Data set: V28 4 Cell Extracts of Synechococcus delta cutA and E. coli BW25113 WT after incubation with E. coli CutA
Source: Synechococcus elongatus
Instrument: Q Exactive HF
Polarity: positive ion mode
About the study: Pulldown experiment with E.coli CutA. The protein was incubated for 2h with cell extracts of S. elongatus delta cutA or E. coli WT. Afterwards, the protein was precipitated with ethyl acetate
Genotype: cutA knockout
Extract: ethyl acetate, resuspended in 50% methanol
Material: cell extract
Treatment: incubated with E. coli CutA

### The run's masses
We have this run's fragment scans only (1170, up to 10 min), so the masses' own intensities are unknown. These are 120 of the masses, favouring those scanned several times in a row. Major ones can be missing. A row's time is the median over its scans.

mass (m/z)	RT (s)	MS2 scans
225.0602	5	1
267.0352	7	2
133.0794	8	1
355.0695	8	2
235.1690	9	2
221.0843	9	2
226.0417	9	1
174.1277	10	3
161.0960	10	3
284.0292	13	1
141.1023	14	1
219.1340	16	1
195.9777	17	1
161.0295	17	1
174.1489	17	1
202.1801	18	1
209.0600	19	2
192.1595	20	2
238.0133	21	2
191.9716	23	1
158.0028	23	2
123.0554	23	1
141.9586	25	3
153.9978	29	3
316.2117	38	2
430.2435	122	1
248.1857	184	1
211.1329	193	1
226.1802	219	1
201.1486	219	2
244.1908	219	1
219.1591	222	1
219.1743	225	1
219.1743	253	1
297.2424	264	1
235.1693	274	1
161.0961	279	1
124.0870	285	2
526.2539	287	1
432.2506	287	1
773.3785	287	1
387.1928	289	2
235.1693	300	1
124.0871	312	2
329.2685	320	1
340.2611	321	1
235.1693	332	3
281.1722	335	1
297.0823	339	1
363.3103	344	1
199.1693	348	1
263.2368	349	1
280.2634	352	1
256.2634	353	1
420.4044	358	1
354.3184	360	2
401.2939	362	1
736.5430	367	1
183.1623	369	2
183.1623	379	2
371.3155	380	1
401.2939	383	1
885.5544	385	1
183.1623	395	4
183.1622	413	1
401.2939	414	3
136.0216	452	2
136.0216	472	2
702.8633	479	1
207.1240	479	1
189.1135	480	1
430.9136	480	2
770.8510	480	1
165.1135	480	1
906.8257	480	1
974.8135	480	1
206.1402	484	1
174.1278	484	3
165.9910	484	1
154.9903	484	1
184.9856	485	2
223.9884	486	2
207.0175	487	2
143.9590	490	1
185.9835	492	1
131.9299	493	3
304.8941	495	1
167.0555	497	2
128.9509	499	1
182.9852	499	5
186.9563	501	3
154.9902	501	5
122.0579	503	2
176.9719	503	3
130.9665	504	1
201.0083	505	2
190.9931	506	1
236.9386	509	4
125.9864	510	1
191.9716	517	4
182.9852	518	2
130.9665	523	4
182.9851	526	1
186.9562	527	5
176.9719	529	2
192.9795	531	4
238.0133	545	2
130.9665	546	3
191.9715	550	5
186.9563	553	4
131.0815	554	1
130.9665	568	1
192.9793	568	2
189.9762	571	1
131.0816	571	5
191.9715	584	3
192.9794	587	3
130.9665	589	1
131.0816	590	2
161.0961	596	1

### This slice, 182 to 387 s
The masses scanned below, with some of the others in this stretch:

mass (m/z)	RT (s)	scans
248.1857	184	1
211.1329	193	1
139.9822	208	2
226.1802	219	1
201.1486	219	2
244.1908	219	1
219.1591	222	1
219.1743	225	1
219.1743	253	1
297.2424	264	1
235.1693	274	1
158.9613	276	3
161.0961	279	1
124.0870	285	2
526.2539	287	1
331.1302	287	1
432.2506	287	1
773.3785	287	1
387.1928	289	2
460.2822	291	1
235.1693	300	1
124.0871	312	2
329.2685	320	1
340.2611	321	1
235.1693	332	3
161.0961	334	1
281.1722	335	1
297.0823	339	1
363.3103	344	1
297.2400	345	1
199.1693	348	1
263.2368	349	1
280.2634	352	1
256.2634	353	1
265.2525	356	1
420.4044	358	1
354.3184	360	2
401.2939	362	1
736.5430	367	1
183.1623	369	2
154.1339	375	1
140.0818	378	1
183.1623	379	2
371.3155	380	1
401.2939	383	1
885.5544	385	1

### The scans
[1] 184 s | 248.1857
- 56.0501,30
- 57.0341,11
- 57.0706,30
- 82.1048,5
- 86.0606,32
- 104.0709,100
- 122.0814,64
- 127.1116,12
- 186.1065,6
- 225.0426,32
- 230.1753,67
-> Ion C12H26NO4+, likely [M+H]+ of C12H25NO4; structure open. Class: Fatty Acyls.
Chance of each structure for C12H25NO4 [M+H]+: N-[1,3-dihydroxy-2-(hydroxymethyl)propan-2-yl]octanamide, CCCCCCCC(=O)NC(CO)(CO)CO 0.61 | not listed 0.39
Peaks: 230.1753 C12H24NO3+ | 127.1116 C8H15O+ | 122.0814 C4H12NO3+ | 104.0709 C4H10NO2+ | 86.0606 C4H8NO+ | 57.0706 C4H9+ | 57.0341 C3H5O+ | 56.0501 C3H6N+

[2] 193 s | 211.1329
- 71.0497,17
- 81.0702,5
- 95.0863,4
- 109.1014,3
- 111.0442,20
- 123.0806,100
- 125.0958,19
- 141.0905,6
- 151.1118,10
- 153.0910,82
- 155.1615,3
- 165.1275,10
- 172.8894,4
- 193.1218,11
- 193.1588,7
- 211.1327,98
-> Ion C12H19O3+, likely [M+H]+ of C12H18O3; structure open.
Peaks: 211.1327 C12H19O3+ precursor | 193.1218 C12H17O2+ | 165.1275 C11H17O+ | 153.0910 C9H13O2+ | 151.1118 C10H15O+ | 141.0905 C8H13O2+ | 125.0958 C8H13O+ | 123.0806 C8H11O+ | 111.0442 C6H7O2+ | 81.0702 C6H9+ | 71.0497 C4H7O+

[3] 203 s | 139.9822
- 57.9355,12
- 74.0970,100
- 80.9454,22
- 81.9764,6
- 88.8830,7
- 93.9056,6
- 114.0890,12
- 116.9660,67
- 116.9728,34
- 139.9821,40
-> Reads as inorganic or metal-containing ion.

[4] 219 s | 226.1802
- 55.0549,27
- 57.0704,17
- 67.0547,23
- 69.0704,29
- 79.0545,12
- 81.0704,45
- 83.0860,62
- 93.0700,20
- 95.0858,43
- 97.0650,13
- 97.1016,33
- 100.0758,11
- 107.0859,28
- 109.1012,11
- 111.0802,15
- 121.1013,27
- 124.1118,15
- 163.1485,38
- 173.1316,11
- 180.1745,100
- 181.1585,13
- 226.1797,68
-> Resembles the [M+H-H2O]+ spectrum of FA 13:1;O2 (m/z 227.1642); the precursor differs by +HN -O. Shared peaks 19, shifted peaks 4. That gives C13H24NO2+. Suggests O replaced by NH (such as acid to amide). The link is tentative.
Peaks: 226.1797 C13H24NO2+ precursor | 181.1585 C12H21O+ | 180.1745 C12H22N+ | 163.1485 C12H19+ | 124.1118 C8H14N+ | 121.1013 C9H13+ | 111.0802 C7H11O+ | 109.1012 C8H13+ | 107.0859 C8H11+ | 100.0758 C5H10NO+ | 97.1016 C7H13+ | 97.0650 C6H9O+ | 95.0858 C7H11+ | 93.0700 C7H9+ | 83.0860 C6H11+ | 81.0704 C6H9+ | 79.0545 C6H7+ | 69.0704 C5H9+ | 67.0547 C5H7+ | 57.0704 C4H9+ | 55.0549 C4H7+

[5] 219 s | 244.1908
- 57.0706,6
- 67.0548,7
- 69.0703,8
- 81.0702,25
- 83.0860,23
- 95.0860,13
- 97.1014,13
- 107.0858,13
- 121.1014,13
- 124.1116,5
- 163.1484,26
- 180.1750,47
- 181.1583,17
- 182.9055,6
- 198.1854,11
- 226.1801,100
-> Ion C13H26NO3+, likely [M+H]+ of C13H25NO3; structure open. Class: Fatty Acyls.
Chance of each structure for C13H25NO3 [M+H]+: 13-amino-13-oxotridecanoic acid, NC(=O)CCCCCCCCCCCC(=O)O (in silico) 0.21 | not listed 0.79
Peaks: 226.1801 C13H24NO2+ | 198.1854 C12H24NO+ | 181.1583 C12H21O+ | 180.1750 C12H22N+ | 163.1484 C12H19+ | 124.1116 C8H14N+ | 121.1014 C9H13+ | 107.0858 C8H11+ | 97.1014 C7H13+ | 95.0860 C7H11+ | 83.0860 C6H11+ | 81.0702 C6H9+ | 69.0703 C5H9+ | 67.0548 C5H7+ | 57.0706 C4H9+

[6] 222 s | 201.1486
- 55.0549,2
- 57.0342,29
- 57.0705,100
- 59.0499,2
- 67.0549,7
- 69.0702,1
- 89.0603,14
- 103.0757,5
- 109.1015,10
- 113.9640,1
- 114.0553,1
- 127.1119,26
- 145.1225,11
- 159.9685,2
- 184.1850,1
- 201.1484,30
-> Ion formula C11H21O3+; adduct and structure open.
Peaks: 201.1484 C11H21O3+ precursor | 145.1225 C8H17O2+ | 127.1119 C8H15O+ | 109.1015 C8H13+ | 103.0757 C5H11O2+ | 67.0549 C5H7+ | 57.0705 C4H9+ | 57.0342 C3H5O+

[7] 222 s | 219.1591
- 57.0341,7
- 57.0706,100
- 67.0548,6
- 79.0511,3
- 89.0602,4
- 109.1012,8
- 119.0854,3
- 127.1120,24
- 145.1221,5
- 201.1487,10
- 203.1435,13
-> Ion C11H23O4+, likely [M+H]+ of C11H22O4; structure open.
Peaks: 201.1487 C11H21O3+ | 145.1221 C8H17O2+ | 127.1120 C8H15O+ | 109.1012 C8H13+ | 89.0602 C4H9O2+ | 67.0548 C5H7+ | 57.0706 C4H9+ | 57.0341 C3H5O+

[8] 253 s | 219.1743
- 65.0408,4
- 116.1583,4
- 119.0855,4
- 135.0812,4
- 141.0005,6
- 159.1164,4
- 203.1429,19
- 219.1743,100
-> Ion formula C15H23O+; adduct and structure open.
Peaks: 219.1743 C15H23O+ precursor | 203.1429 C14H19O+ | 159.1164 C12H15+ | 135.0812 C9H11O+ | 119.0855 C9H11+

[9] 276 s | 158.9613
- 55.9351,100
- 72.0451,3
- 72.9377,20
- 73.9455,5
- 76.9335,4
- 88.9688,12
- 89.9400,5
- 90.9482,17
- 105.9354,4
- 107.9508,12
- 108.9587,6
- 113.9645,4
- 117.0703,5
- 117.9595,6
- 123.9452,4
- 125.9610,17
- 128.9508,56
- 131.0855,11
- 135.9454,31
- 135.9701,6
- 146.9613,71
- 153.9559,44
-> Reads as salt cluster ion.

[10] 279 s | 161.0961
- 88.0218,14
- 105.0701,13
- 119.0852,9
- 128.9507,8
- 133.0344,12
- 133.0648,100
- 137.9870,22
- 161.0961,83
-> Ion formula C11H13O+; adduct and structure open.
Chance of each structure for C11H14O2 [M+H-H2O]+: 3-(4-ethylphenyl)propanoic Acid, CCc1ccc(CCC(=O)O)cc1 0.06 | Ethyl 3-phenylpropionate, CCOC(=O)CCc1ccccc1 0.06 | not listed 0.88
Peaks: 161.0961 C11H13O+ precursor | 133.0648 C9H9O+ | 119.0852 C9H11+ | 105.0701 C8H9+

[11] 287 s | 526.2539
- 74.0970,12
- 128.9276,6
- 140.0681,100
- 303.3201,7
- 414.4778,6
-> Small ions: 74.0970 C4H12N+. Formula candidates: C24H42NNaO8P+, score 0.17.

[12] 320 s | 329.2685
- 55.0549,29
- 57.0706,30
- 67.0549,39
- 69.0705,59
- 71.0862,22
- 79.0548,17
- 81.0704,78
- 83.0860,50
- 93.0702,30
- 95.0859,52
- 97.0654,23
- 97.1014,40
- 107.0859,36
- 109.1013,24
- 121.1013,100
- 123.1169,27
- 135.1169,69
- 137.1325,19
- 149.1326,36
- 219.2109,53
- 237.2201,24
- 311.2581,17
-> Ion C19H37O4+, likely [M+H]+ of C19H36O4; structure open.
Peaks: 311.2581 C19H35O3+ | 219.2109 C16H27+ | 149.1326 C11H17+ | 137.1325 C10H17+ | 135.1169 C10H15+ | 123.1169 C9H15+ | 121.1013 C9H13+ | 109.1013 C8H13+ | 107.0859 C8H11+ | 97.1014 C7H13+ | 97.0654 C6H9O+ | 95.0859 C7H11+ | 93.0702 C7H9+ | 83.0860 C6H11+ | 81.0704 C6H9+ | 79.0548 C6H7+ | 71.0862 C5H11+ | 69.0705 C5H9+ | 67.0549 C5H7+ | 57.0706 C4H9+ | 55.0549 C4H7+

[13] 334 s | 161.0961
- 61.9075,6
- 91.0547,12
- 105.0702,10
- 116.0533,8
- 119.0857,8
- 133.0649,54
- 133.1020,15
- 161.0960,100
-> Ion formula C11H13O+; adduct and structure open.
Chance of each structure for C11H14O2 [M+H-H2O]+: 3-(4-ethylphenyl)propanoic Acid, CCc1ccc(CCC(=O)O)cc1 0.06 | Ethyl 3-phenylpropionate, CCOC(=O)CCc1ccccc1 0.06 | not listed 0.88
Peaks: 161.0960 C11H13O+ precursor | 133.1020 C10H13+ | 133.0649 C9H9O+ | 119.0857 C9H11+ | 105.0702 C8H9+ | 91.0547 C7H7+

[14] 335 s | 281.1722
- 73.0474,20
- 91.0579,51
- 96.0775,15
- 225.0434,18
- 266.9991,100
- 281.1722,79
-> Reads as siloxane background ion.

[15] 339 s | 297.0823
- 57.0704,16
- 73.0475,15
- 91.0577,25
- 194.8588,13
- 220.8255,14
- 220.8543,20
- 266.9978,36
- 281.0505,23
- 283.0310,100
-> Likely iron adduct ion: FeC10H25O4S+.

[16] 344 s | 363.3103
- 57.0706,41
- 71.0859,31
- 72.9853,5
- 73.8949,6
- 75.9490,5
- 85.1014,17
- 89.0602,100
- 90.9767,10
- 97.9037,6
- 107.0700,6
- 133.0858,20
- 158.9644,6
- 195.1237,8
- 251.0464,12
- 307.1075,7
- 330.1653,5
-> [M+H]+ of C20H42O5; probably 3,6,9,12-Tetraoxatetracosan-1-ol, CCCCCCCCCCCCOCCOCCOCCOCCO or a near isomer.
Peaks: 195.1237 C8H19O5+ | 107.0700 C4H11O3+ | 85.1014 C6H13+ | 71.0859 C5H11+ | 57.0706 C4H9+

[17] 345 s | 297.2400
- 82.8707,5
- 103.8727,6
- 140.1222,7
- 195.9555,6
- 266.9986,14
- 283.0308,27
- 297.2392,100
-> Reads as siloxane background ion. This scan alone may not settle the call.

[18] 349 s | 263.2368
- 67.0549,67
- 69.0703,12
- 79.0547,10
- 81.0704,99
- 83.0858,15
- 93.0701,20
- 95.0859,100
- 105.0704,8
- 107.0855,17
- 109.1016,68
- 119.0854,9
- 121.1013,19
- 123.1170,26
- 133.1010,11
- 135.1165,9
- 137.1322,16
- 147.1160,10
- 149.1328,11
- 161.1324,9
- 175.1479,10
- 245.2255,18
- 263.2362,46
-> Ion formula C18H31O+; adduct and structure open. Class: Fatty Acyls.
Peaks: 263.2362 C18H31O+ precursor | 175.1479 C13H19+ | 161.1324 C12H17+ | 149.1328 C11H17+ | 137.1322 C10H17+ | 135.1165 C10H15+ | 133.1010 C10H13+ | 123.1170 C9H15+ | 121.1013 C9H13+ | 119.0854 C9H11+ | 109.1016 C8H13+ | 107.0855 C8H11+ | 105.0704 C8H9+ | 95.0859 C7H11+ | 93.0701 C7H9+ | 83.0858 C6H11+ | 81.0704 C6H9+ | 79.0547 C6H7+ | 69.0703 C5H9+ | 67.0549 C5H7+

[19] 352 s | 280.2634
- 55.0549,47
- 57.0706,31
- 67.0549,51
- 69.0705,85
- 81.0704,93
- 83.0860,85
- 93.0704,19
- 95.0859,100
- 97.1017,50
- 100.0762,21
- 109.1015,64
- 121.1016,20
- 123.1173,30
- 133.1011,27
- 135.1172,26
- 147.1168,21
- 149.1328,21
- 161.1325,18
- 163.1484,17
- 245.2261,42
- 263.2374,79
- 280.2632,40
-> Tentatively the lipid FA 18:2 amide (C18H33NO, [M+H]+).
Peaks: 280.2632 C18H34NO+ precursor | 263.2374 C18H31O+ | 245.2261 C18H29+ | 163.1484 C12H19+ | 149.1328 C11H17+ | 147.1168 C11H15+ | 135.1172 C10H15+ | 133.1011 C10H13+ | 123.1173 C9H15+ | 121.1016 C9H13+ | 109.1015 C8H13+ | 100.0762 C5H10NO+ | 97.1017 C7H13+ | 95.0859 C7H11+ | 93.0704 C7H9+ | 83.0860 C6H11+ | 81.0704 C6H9+ | 69.0705 C5H9+ | 67.0549 C5H7+ | 57.0706 C4H9+ | 55.0549 C4H7+

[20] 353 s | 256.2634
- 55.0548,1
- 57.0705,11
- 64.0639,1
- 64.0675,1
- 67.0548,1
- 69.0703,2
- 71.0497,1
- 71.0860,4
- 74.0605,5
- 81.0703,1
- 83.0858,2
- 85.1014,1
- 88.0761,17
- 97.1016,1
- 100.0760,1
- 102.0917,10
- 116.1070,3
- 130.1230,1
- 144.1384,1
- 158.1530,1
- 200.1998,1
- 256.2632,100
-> [M+H]+ of C16H33NO; probably Palmitamide, CCCCCCCCCCCCCCCC(N)=O or a near isomer. Class: Fatty Acyls.
Peaks: 256.2632 C16H34NO+ precursor | 130.1230 C7H16NO+ | 116.1070 C6H14NO+ | 102.0917 C5H12NO+ | 100.0760 C5H10NO+ | 97.1016 C7H13+ | 88.0761 C4H10NO+ | 85.1014 C6H13+ | 83.0858 C6H11+ | 74.0605 C3H8NO+ | 71.0860 C5H11+ | 71.0497 C4H7O+ | 69.0703 C5H9+ | 67.0548 C5H7+ | 57.0705 C4H9+ | 55.0548 C4H7+

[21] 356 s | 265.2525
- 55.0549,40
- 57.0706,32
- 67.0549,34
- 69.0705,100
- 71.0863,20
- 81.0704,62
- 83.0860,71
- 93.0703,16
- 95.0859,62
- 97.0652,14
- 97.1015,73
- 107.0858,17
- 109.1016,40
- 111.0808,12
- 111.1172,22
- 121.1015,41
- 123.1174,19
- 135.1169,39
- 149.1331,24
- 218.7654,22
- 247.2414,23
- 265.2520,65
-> Ion C18H33O+, likely [M+H-H2O]+ of C18H34O2; structure open. Class: Fatty Acyls.
Peaks: 265.2520 C18H33O+ precursor | 149.1331 C11H17+ | 135.1169 C10H15+ | 123.1174 C9H15+ | 121.1015 C9H13+ | 111.1172 C8H15+ | 111.0808 C7H11O+ | 109.1016 C8H13+ | 107.0858 C8H11+ | 97.1015 C7H13+ | 97.0652 C6H9O+ | 95.0859 C7H11+ | 93.0703 C7H9+ | 83.0860 C6H11+ | 81.0704 C6H9+ | 71.0863 C5H11+ | 69.0705 C5H9+ | 67.0549 C5H7+ | 57.0706 C4H9+ | 55.0549 C4H7+

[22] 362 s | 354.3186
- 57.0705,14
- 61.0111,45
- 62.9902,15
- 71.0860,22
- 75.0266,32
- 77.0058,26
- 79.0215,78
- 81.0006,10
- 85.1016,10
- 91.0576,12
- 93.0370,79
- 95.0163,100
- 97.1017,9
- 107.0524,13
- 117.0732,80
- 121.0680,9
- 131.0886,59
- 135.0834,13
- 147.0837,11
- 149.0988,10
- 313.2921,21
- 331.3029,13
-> Small ions: 97.1017 C7H13+, 85.1016 C6H13+, 71.0860 C5H11+.

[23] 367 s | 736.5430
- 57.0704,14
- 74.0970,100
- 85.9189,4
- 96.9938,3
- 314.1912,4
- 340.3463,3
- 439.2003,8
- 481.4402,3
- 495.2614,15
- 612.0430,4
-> Small ions: 74.0970 C4H12N+, 57.0704 C4H9+.

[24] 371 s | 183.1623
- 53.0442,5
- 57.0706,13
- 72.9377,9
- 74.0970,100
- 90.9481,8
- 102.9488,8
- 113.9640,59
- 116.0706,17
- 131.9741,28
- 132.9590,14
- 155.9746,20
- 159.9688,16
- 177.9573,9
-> Small ions: 74.0970 C4H12N+.

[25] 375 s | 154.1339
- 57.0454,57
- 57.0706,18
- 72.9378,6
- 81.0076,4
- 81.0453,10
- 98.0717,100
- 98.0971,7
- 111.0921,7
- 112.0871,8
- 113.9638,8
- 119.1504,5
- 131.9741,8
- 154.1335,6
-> Ion C8H16N3+, likely [M+H]+ of C8H15N3; structure open.
Peaks: 154.1335 C8H16N3+ precursor | 112.0871 C5H10N3+ | 111.0921 C6H11N2+ | 98.0971 C6H12N+ | 98.0717 C4H8N3+ | 81.0453 C4H5N2+ | 57.0706 C4H9+ | 57.0454 C2H5N2+

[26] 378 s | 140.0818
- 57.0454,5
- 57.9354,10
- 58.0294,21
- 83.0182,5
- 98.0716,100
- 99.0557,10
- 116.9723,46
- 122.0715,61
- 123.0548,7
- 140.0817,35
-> Ion C6H10N3O+, likely [M+H]+ of C6H9N3O; structure open.
Peaks: 140.0817 C6H10N3O+ precursor | 123.0548 C6H7N2O+ | 122.0715 C6H8N3+ | 99.0557 C4H7N2O+ | 98.0716 C4H8N3+ | 58.0294 C2H4NO+ | 57.0454 C2H5N2+

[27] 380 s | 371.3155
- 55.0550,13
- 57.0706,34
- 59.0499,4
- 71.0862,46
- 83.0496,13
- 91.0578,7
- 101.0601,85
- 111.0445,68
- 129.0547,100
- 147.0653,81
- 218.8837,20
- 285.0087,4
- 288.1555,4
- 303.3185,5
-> Putatively Di(2-ethylhexyl) adipate (C22H42O4, [M+H]+): O=C(CCCCC(=O)OCC(CC)CCCC)OCC(CC)CCCC.
Peaks: 147.0653 C6H11O4+ | 129.0547 C6H9O3+ | 111.0445 C6H7O2+ | 101.0601 C5H9O2+ | 83.0496 C5H7O+ | 71.0862 C5H11+ | 57.0706 C4H9+ | 55.0550 C4H7+

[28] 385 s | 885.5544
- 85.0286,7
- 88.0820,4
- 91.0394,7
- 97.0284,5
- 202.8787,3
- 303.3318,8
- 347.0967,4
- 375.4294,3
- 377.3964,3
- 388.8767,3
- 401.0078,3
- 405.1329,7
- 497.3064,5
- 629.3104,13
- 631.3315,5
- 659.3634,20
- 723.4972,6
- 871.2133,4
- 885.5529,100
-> Small ions: 97.0284 C5H5O2+, 91.0394 C3H7O3+, 85.0286 C4H5O2+.

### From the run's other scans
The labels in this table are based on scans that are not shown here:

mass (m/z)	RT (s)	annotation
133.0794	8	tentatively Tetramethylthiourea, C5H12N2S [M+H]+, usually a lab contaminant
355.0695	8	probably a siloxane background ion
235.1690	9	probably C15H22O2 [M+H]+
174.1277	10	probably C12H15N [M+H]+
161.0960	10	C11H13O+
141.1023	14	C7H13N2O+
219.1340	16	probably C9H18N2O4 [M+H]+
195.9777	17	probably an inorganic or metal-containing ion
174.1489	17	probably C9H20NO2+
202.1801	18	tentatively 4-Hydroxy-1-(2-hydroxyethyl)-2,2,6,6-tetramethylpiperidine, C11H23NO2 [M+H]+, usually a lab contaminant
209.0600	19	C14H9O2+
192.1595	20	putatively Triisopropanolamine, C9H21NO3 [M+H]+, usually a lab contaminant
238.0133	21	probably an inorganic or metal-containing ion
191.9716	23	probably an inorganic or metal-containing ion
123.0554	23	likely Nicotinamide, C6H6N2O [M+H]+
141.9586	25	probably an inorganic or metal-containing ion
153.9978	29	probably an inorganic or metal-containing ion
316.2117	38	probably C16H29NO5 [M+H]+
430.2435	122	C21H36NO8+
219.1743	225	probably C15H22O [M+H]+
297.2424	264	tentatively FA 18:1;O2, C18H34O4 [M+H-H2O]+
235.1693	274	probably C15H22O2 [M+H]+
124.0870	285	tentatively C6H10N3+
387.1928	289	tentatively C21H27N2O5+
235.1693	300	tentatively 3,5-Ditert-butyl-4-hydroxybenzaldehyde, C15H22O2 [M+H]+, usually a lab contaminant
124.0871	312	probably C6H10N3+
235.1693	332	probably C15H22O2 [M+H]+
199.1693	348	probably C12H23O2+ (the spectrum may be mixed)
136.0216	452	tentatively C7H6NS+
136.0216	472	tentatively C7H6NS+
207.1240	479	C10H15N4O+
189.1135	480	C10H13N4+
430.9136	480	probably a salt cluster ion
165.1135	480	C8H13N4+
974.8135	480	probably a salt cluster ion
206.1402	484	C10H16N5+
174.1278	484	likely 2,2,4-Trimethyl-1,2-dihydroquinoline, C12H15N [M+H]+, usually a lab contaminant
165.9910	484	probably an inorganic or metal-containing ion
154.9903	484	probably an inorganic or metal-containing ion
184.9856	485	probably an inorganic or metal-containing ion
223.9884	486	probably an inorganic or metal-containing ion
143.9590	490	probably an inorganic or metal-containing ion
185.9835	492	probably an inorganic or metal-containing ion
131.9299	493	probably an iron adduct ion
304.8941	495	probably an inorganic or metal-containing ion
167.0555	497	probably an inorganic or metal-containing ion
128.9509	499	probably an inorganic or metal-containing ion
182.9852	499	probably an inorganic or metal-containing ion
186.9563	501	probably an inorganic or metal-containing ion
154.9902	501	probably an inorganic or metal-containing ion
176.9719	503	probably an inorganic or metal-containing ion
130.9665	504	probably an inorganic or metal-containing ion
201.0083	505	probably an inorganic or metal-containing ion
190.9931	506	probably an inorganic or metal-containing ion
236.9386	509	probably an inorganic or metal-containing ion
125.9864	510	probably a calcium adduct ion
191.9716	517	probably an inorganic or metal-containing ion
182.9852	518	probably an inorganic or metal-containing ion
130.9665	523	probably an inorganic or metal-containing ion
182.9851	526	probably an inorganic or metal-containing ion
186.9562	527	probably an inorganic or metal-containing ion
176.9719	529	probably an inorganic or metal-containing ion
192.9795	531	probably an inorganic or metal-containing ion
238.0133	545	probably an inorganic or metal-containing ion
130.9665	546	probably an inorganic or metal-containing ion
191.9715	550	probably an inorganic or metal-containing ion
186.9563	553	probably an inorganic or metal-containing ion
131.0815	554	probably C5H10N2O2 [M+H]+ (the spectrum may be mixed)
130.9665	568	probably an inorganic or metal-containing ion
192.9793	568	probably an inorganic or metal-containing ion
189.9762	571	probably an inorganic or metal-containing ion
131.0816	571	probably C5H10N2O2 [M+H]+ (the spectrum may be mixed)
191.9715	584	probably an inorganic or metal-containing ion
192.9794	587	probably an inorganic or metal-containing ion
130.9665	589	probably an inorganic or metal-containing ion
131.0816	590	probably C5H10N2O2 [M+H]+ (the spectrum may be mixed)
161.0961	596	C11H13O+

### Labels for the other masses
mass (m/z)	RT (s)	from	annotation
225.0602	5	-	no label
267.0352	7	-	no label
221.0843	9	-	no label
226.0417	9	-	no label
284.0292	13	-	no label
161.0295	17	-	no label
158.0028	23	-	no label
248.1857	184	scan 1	probably C12H25NO4 [M+H]+
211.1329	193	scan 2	probably C12H18O3 [M+H]+
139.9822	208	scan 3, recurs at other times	probably an inorganic or metal-containing ion (perhaps background, or a peak's tail)
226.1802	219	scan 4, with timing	probably [M+H-H2O]+ of the molecule that gives 244.1908 (C13H25NO3)
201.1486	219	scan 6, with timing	probably [M+H-H2O]+ of the molecule that gives 219.1591 (C11H22O4)
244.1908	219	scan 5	probably C13H25NO3 [M+H]+
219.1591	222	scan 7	probably C11H22O4 [M+H]+
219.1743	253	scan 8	C15H23O+
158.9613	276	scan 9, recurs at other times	probably a salt cluster ion (perhaps background, or a peak's tail)
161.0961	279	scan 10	C11H13O+
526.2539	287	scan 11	no label
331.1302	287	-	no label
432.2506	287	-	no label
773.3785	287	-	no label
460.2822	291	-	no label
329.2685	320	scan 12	probably C19H36O4 [M+H]+
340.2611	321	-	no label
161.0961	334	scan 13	C11H13O+
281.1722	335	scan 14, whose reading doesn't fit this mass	no label
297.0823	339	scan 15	probably an iron adduct ion
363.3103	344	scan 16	likely 3,6,9,12-Tetraoxatetracosan-1-ol or an isomer, C20H42O5 [M+H]+, usually a lab contaminant
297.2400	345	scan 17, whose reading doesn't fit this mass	no label
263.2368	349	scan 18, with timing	probably [M+H-NH3]+ of the molecule that gives 280.2634 (tentatively FA 18:2 amide)
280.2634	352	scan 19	tentatively FA 18:2 amide, C18H33NO [M+H]+
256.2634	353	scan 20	likely Palmitamide or an isomer, C16H33NO [M+H]+, usually a lab contaminant
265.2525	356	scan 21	probably C18H34O2 [M+H-H2O]+
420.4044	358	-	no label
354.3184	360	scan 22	no label
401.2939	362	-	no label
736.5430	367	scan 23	no label
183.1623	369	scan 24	no label
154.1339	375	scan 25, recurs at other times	probably C8H15N3 [M+H]+ (perhaps background, or a peak's tail)
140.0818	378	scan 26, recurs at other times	probably C6H9N3O [M+H]+ (perhaps background, or a peak's tail)
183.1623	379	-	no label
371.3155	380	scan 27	putatively Di(2-ethylhexyl) adipate, C22H42O4 [M+H]+, usually a lab contaminant
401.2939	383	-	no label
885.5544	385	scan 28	no label
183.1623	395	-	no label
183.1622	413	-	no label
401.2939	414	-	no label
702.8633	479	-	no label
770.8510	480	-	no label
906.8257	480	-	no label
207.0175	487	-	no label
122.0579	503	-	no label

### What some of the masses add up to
- At 219 s, 2 masses probably come from one molecule, C13H25NO3: 244.1908 [M+H]+ and 226.1802 [M+H-H2O]+.
- At 222 s, 2 masses probably come from one molecule, C11H22O4: 219.1591 [M+H]+ and 201.1486 [M+H-H2O]+.
- At 352 s, 2 masses probably come from one molecule, tentatively FA 18:2 amide (C18H33NO): 280.2634 [M+H]+ and 263.2368 [M+H-NH3]+.